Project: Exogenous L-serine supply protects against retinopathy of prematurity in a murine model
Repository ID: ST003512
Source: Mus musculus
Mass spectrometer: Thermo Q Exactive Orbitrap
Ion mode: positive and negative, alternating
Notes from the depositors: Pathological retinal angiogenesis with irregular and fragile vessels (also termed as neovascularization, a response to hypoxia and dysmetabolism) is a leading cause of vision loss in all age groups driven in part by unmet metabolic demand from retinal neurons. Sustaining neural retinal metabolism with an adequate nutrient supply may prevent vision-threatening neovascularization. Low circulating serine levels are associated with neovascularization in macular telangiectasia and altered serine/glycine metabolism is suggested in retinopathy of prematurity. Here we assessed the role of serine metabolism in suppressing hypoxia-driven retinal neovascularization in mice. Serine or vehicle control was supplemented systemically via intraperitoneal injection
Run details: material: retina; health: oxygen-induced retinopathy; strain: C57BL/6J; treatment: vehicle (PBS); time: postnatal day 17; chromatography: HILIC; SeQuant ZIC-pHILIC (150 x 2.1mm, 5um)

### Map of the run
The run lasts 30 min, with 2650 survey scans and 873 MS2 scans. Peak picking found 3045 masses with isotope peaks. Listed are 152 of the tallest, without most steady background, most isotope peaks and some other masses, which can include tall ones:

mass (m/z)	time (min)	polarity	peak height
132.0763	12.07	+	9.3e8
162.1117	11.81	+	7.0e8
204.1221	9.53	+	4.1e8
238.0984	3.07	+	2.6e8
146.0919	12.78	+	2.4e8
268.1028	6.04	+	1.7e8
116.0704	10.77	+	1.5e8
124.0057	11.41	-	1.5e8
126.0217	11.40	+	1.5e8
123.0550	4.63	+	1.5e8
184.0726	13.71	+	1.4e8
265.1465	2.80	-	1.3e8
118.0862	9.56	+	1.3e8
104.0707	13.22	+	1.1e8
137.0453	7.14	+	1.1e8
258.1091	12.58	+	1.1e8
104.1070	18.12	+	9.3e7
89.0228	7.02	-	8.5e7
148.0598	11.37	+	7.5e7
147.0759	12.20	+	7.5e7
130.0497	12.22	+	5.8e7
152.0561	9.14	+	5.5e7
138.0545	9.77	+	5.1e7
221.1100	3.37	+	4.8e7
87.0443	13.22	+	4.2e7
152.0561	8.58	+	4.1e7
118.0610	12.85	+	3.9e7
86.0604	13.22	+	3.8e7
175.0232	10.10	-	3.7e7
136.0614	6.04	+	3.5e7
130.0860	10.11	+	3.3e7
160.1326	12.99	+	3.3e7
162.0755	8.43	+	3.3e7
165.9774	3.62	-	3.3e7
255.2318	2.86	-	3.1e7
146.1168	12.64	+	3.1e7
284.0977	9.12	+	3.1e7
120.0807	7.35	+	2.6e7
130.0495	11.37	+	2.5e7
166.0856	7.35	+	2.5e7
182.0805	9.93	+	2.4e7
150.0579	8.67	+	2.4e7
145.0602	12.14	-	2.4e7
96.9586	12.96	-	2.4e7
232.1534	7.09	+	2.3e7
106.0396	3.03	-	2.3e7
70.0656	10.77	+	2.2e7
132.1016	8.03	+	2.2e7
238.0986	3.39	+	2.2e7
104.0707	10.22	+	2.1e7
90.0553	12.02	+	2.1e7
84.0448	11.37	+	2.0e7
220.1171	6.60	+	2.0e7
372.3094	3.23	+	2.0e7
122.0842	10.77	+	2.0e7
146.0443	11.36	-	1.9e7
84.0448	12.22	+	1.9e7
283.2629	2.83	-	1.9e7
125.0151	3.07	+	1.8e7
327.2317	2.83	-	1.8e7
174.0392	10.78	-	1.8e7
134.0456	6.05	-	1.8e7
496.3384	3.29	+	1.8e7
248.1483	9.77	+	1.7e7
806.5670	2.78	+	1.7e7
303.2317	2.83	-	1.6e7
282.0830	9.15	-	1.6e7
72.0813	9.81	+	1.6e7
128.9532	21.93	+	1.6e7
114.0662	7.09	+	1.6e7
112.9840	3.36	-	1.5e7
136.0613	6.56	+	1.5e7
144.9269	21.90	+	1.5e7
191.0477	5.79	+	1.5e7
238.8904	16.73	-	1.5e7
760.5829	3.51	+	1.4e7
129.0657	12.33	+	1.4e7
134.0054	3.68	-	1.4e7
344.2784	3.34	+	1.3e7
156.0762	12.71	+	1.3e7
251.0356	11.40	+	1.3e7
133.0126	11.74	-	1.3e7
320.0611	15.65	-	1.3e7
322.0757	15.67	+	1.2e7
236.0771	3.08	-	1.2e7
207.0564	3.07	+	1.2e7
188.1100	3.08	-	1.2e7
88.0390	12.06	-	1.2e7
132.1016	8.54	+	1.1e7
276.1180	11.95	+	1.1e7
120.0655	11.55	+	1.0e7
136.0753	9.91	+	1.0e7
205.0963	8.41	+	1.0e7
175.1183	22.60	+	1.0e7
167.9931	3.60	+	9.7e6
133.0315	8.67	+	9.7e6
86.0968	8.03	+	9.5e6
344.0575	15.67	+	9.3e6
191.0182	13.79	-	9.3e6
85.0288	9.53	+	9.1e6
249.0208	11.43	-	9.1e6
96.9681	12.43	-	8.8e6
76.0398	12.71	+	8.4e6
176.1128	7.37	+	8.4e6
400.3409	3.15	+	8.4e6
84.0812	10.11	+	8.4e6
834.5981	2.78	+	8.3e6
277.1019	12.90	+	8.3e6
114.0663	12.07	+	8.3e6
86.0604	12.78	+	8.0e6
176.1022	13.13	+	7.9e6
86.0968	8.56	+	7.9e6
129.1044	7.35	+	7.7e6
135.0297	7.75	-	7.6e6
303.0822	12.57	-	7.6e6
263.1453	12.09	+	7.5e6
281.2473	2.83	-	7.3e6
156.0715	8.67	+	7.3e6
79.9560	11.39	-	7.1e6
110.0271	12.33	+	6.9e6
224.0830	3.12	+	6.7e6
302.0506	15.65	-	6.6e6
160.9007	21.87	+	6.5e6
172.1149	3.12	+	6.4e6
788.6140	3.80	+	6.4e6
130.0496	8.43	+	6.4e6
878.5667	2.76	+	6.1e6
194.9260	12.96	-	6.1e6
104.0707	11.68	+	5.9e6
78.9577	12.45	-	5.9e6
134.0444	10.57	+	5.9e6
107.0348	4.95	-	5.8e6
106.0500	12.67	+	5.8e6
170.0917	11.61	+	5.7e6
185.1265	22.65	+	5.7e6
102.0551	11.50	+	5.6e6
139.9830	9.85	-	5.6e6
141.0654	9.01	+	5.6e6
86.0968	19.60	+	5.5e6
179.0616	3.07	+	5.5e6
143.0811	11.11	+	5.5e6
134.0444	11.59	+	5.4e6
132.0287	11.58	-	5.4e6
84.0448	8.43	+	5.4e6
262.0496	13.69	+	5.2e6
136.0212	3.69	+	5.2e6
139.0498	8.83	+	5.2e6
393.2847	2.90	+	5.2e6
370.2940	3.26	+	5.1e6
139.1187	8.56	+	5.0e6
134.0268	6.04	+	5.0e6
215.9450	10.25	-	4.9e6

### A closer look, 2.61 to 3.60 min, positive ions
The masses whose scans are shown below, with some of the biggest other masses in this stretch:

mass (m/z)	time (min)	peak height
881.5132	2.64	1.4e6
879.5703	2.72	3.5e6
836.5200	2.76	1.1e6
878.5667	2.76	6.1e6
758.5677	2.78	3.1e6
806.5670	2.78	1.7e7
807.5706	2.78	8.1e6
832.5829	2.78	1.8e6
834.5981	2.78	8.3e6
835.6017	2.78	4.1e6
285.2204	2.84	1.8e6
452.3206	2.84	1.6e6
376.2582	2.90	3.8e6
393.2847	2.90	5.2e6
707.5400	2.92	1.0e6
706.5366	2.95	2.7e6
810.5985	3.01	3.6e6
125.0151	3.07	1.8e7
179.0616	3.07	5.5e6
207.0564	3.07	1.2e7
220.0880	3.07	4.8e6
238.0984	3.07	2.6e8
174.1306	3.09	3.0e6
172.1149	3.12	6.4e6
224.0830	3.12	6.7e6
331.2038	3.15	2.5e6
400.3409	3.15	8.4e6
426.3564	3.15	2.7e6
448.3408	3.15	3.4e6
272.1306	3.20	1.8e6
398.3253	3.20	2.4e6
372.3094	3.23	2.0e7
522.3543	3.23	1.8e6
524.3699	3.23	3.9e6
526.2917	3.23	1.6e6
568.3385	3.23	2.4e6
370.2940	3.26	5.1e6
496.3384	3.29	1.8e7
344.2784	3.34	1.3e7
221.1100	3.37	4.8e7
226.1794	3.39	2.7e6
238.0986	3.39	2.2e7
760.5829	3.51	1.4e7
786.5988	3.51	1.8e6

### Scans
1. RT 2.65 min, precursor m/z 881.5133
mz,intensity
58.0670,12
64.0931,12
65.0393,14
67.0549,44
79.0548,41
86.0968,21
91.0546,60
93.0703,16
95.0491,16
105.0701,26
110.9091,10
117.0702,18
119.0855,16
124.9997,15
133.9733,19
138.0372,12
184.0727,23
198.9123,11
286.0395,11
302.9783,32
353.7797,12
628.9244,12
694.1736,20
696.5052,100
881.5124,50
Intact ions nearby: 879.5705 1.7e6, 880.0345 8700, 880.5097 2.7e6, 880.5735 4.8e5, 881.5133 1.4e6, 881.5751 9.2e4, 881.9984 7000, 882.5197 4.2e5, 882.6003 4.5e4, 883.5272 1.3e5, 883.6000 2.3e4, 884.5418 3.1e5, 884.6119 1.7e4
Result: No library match. No confident formula.

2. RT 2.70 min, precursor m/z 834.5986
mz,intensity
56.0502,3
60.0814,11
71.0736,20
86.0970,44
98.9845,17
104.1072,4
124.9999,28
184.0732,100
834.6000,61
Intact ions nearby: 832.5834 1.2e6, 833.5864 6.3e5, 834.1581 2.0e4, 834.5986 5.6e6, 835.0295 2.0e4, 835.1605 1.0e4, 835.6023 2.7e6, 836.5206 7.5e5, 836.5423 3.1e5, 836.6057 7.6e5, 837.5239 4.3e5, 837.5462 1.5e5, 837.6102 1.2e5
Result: phosphatidylcholine; PC 40:6; C48H84NO8P; [M+H]+. Only the total of carbons and double bonds is known.
Peak assignments: 60.0814 C3H10N+ | 86.0970 C5H12N+ | 98.9845 H4O4P+ | 124.9999 C2H6O4P+ | 184.0732 C5H15NO4P+ | 834.6000 precursor

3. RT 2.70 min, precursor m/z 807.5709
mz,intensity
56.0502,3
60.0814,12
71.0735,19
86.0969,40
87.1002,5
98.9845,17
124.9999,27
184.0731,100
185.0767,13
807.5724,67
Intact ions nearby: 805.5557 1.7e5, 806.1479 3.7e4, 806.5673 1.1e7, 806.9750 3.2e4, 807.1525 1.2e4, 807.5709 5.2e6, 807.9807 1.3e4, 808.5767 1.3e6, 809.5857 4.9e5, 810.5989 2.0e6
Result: Likely the lipid PC 38:6 (C46H80NO8P, [M+H]+). What was isolated is the M+1 isotope of that ion.

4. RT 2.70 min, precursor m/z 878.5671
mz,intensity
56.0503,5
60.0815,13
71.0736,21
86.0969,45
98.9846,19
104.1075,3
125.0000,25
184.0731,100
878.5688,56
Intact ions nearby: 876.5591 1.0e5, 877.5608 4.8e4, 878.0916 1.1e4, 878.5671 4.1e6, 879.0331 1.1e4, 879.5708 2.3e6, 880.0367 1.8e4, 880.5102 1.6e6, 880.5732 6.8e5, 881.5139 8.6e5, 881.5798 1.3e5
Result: Level 3: PC 44:12 | C52H80NO8P | [M+H]+.
Peak assignments: 56.0503 C3H6N+ | 60.0815 C3H10N+ | 86.0969 C5H12N+ | 98.9846 H4O4P+ | 125.0000 C2H6O4P+ | 184.0731 C5H15NO4P+ | 878.5688 precursor

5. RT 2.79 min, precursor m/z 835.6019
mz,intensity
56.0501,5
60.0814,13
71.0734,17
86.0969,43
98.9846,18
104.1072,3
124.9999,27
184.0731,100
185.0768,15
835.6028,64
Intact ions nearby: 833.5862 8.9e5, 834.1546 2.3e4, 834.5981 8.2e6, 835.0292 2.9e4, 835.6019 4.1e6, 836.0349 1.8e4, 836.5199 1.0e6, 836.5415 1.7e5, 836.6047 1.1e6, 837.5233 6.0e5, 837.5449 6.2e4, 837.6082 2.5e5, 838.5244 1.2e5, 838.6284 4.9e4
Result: Likely the lipid PC 40:6 (C48H84NO8P, [M+H]+). What was isolated is the M+1 isotope of that ion.

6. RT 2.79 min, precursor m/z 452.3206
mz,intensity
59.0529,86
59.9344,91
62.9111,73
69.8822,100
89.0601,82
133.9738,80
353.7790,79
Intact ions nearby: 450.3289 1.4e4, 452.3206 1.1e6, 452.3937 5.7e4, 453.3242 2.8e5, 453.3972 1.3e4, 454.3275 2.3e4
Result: Ion formula C22H46NO8+; adduct and structure open. A better scan would help confirm this. Some main peaks are unassigned, so the spectrum may be mixed.

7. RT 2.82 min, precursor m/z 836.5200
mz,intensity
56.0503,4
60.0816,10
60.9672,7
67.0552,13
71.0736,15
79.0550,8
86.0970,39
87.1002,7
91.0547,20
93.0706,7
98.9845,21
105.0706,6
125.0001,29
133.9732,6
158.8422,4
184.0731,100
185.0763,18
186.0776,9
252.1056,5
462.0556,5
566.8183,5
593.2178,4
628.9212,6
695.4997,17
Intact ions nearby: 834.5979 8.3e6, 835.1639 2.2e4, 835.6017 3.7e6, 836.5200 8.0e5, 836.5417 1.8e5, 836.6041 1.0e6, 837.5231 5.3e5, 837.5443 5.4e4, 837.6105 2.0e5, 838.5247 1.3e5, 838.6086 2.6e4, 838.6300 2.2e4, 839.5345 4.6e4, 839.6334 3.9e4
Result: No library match. No confident formula. The spectrum may be mixed.

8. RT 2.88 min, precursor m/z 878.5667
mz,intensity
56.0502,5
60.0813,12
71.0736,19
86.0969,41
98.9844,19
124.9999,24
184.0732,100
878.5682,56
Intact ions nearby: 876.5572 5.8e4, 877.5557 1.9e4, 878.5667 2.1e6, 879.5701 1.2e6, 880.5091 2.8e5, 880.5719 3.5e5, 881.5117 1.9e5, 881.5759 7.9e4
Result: phosphatidylcholine; PC 44:12; C52H80NO8P; [M+H]+.
Peak assignments: 56.0502 C3H6N+ | 60.0813 C3H10N+ | 86.0969 C5H12N+ | 98.9844 H4O4P+ | 124.9999 C2H6O4P+ | 184.0732 C5H15NO4P+ | 878.5682 precursor

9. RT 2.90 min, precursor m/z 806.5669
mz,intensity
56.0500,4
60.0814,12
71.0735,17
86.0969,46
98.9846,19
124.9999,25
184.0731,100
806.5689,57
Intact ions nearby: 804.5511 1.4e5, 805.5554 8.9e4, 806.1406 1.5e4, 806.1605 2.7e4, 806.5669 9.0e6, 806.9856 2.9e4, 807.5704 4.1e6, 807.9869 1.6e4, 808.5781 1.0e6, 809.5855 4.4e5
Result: phosphatidylcholine; PC 38:6; C46H80NO8P; [M+H]+.
Peak assignments: 60.0814 C3H10N+ | 86.0969 C5H12N+ | 98.9846 H4O4P+ | 124.9999 C2H6O4P+ | 184.0731 C5H15NO4P+ | 806.5689 precursor

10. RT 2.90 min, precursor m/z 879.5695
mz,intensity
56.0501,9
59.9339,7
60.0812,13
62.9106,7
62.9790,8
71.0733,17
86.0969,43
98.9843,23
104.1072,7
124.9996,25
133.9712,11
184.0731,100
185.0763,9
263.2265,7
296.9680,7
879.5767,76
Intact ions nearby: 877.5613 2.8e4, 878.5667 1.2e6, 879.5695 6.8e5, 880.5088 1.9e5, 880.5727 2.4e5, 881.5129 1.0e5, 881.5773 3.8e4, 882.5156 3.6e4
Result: Likely the lipid PC 44:12 (C52H80NO8P, [M+H]+). What was isolated is the M+1 isotope of that ion.

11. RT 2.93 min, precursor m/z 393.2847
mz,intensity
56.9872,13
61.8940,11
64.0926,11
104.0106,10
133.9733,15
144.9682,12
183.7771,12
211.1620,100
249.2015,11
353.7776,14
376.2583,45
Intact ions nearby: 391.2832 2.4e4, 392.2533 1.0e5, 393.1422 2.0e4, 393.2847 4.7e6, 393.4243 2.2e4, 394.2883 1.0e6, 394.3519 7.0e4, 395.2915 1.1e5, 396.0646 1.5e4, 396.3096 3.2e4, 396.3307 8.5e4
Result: Ion formula probably C21H37N4O3+. A better scan would help confirm this. Some main peaks are unassigned, so the spectrum may be mixed.

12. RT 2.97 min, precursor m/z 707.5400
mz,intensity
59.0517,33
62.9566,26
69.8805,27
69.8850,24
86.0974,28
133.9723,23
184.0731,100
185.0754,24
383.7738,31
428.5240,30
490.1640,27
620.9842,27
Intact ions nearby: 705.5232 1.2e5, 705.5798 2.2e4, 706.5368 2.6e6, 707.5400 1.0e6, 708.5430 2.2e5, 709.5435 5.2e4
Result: Ion formula C38H77NO8P+; adduct and structure open. What was isolated is the M+1 isotope of that ion.

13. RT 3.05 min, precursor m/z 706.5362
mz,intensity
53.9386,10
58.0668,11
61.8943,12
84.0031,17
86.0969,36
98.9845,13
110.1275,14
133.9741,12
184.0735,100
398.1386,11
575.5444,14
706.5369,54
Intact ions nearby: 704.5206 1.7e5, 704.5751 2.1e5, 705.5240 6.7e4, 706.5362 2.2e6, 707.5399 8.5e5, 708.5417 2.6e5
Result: Fragments are those of a phosphatidylcholine. Mass fits PC 30:0, C38H76NO8P, as [M+H]+.
Peak assignments: 86.0969 C5H12N+ | 98.9845 H4O4P+ | 184.0735 C5H15NO4P+ | 706.5369 precursor

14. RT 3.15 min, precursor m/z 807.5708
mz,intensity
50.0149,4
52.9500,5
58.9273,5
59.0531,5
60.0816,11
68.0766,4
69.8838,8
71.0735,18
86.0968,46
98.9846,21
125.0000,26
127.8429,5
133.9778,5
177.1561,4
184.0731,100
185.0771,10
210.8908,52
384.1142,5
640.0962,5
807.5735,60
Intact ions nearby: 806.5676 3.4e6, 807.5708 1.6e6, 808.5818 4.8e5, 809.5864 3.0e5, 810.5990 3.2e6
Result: Likely the lipid PC 38:6 (C46H80NO8P, [M+H]+). What was isolated is the M+1 isotope of that ion.

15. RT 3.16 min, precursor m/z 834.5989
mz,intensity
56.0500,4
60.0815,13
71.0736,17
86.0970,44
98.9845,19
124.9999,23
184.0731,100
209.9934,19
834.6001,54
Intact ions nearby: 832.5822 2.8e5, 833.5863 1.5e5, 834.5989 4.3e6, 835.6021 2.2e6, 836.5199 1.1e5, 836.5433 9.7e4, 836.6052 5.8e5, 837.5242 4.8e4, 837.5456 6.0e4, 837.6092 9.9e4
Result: phosphatidylcholine; PC 40:6; C48H84NO8P; [M+H]+.
Peak assignments: 60.0815 C3H10N+ | 86.0970 C5H12N+ | 98.9845 H4O4P+ | 124.9999 C2H6O4P+ | 184.0731 C5H15NO4P+ | 834.6001 precursor

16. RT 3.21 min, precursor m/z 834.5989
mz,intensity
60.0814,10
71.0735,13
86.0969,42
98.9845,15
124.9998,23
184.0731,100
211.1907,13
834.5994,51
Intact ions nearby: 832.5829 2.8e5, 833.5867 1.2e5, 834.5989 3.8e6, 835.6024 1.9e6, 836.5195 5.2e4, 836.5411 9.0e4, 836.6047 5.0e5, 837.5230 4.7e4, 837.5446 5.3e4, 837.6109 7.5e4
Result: Level 3: PC 40:6 | C48H84NO8P | [M+H]+. Sum composition; the individual chains are not resolved.
Peak assignments: 60.0814 C3H10N+ | 86.0969 C5H12N+ | 98.9845 H4O4P+ | 124.9998 C2H6O4P+ | 184.0731 C5H15NO4P+ | 834.5994 precursor

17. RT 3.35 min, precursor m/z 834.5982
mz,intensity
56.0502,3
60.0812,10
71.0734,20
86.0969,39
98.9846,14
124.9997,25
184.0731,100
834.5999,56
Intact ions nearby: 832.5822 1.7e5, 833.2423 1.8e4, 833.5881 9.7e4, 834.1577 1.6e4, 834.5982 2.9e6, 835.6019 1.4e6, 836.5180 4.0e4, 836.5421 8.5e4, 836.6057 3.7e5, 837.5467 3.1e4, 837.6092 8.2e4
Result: PC 40:6, C48H84NO8P, [M+H]+; phosphatidylcholine by its class-specific fragments. Only the total of carbons and double bonds is known.
Peak assignments: 60.0812 C3H10N+ | 86.0969 C5H12N+ | 98.9846 H4O4P+ | 124.9997 C2H6O4P+ | 184.0731 C5H15NO4P+ | 834.5999 precursor

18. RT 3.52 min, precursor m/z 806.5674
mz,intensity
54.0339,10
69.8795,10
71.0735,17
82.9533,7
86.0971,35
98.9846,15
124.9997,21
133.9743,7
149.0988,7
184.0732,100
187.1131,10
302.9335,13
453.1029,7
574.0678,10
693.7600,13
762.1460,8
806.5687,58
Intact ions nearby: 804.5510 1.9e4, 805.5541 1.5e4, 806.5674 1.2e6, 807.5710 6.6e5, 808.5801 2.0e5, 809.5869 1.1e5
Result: Lipid: PC 38:6 (C46H80NO8P, [M+H]+).
Peak assignments: 54.0339 C3H4N+ | 86.0971 C5H12N+ | 98.9846 H4O4P+ | 124.9997 C2H6O4P+ | 184.0732 C5H15NO4P+ | 806.5687 precursor

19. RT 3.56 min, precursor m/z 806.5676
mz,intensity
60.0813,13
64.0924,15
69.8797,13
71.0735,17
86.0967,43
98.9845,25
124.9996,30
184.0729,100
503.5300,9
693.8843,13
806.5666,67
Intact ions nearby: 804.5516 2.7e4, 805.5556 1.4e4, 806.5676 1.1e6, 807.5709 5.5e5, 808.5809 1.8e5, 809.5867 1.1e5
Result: Lipid: PC 38:6 (C46H80NO8P, [M+H]+).
Peak assignments: 60.0813 C3H10N+ | 86.0967 C5H12N+ | 98.9845 H4O4P+ | 124.9996 C2H6O4P+ | 184.0729 C5H15NO4P+ | 806.5666 precursor

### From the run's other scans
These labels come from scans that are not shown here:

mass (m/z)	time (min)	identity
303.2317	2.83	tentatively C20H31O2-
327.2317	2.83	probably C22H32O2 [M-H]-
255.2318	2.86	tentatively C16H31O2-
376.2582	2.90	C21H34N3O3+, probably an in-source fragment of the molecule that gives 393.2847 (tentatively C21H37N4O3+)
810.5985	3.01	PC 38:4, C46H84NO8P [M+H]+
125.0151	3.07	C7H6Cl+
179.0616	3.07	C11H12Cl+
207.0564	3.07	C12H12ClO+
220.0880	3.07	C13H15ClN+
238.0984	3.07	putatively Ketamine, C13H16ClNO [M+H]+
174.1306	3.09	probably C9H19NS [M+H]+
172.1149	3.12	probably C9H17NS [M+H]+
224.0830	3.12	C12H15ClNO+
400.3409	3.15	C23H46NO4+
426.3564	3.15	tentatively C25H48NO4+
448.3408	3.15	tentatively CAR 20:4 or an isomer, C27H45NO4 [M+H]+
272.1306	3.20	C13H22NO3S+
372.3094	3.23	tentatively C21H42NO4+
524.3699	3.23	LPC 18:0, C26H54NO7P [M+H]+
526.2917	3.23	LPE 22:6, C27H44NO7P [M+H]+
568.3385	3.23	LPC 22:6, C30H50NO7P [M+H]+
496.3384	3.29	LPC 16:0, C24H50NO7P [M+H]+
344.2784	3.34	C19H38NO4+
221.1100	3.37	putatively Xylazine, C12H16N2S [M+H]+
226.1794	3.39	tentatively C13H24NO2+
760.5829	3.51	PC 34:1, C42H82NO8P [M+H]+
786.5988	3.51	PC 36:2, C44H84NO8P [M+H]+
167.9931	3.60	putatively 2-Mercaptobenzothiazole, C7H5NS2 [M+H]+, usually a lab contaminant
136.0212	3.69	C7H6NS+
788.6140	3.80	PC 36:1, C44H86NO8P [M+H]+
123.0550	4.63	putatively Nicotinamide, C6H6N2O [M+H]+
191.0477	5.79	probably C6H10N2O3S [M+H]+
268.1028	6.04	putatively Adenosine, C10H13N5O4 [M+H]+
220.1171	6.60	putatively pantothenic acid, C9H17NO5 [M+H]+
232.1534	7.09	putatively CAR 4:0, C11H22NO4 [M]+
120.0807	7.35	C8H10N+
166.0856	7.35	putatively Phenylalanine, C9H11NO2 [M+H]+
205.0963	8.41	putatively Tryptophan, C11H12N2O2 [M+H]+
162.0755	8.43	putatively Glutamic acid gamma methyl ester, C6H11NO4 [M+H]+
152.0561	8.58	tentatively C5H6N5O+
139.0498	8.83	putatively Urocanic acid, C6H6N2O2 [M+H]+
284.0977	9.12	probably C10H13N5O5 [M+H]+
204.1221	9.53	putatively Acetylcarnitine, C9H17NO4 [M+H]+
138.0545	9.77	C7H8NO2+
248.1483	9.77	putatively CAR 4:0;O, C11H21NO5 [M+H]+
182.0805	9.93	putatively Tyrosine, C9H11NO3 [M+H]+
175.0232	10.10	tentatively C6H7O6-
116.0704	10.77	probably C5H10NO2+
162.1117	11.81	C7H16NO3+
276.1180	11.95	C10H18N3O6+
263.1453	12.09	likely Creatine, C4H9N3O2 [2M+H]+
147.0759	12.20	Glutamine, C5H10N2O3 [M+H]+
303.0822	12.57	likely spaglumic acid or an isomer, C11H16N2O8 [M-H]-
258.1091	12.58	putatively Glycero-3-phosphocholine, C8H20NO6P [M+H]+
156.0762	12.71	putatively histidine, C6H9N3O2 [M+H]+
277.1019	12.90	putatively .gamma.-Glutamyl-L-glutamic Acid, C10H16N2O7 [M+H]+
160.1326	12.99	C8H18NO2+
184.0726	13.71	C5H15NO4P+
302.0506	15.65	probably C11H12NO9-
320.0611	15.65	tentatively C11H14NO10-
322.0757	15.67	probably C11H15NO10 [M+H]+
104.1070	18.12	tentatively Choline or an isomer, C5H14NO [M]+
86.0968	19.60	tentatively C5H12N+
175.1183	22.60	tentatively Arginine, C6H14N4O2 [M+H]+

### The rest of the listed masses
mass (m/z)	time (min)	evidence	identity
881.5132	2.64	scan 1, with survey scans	probably an isotope peak of 880.5097
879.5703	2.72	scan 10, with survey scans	probably an isotope peak of 878.5667
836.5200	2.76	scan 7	no label
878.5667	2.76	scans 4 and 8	PC 44:12, C52H80NO8P [M+H]+
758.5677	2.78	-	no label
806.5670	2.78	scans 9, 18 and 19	PC 38:6, C46H80NO8P [M+H]+
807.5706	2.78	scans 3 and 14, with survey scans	probably an isotope peak of 806.5670
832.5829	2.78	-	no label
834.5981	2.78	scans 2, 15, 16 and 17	PC 40:6, C48H84NO8P [M+H]+
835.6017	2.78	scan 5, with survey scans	probably an isotope peak of 834.5981
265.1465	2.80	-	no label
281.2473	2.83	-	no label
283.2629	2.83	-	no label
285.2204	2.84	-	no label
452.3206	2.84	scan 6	probably C22H46NO8+ (the spectrum may be mixed)
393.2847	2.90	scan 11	tentatively C21H37N4O3+ (the spectrum may be mixed)
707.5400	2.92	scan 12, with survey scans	probably an isotope peak of 706.5366
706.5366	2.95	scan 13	PC 30:0, C38H76NO8P [M+H]+
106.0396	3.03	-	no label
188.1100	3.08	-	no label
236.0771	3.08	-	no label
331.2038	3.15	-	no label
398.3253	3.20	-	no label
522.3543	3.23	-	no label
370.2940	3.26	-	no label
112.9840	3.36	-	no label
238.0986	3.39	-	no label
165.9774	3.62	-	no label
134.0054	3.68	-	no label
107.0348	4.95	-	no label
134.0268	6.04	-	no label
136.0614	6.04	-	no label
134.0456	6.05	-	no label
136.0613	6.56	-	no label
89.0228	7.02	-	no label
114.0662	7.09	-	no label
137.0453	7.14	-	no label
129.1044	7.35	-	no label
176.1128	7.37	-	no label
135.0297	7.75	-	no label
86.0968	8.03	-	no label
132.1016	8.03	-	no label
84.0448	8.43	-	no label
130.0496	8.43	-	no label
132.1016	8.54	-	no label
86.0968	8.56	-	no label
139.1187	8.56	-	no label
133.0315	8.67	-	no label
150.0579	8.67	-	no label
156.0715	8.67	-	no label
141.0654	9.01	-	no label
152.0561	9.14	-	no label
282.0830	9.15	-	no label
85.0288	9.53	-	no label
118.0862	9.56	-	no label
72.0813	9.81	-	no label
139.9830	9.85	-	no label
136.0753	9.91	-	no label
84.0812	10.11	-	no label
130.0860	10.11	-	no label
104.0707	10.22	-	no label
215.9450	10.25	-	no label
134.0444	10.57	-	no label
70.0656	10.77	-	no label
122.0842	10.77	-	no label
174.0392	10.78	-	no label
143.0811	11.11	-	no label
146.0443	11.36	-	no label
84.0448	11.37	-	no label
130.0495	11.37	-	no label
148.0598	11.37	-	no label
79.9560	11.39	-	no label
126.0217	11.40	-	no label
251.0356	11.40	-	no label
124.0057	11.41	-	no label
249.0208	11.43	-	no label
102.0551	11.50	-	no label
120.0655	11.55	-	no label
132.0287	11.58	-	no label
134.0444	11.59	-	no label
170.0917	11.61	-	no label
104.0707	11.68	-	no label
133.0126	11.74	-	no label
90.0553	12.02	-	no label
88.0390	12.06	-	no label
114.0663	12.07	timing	probably [M+H-H2O]+ of the molecule that gives 263.1453 (likely Creatine)
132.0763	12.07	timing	probably [M+H]+ of the molecule that gives 263.1453 (likely Creatine)
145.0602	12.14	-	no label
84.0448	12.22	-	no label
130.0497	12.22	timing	probably [M+H-NH3]+ of the molecule that gives 147.0759 (Glutamine)
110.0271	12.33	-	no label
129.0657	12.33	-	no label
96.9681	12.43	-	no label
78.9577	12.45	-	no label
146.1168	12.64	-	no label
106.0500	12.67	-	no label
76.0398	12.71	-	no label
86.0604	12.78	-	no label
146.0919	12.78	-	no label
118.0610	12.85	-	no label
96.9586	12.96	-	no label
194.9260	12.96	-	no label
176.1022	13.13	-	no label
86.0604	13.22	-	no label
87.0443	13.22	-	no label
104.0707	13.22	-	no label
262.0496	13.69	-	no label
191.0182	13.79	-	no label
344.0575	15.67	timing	probably [M+Na]+ of the molecule that gives 322.0757 (C11H15NO10)
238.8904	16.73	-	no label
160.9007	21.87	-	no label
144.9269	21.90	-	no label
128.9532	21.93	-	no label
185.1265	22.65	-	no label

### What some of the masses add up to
- At 12.09 min, 3 masses probably come from one molecule, likely Creatine (C4H9N3O2): 263.1453 [2M+H]+, 132.0763 [M+H]+ and 114.0663 [M+H-H2O]+.
- At 12.20 min, 2 masses probably come from one molecule, Glutamine (C5H10N2O3): 147.0759 [M+H]+ and 130.0497 [M+H-NH3]+.
- At 15.67 min, 2 masses probably come from one molecule, C11H15NO10: 322.0757 [M+H]+ and 344.0575 [M+Na]+.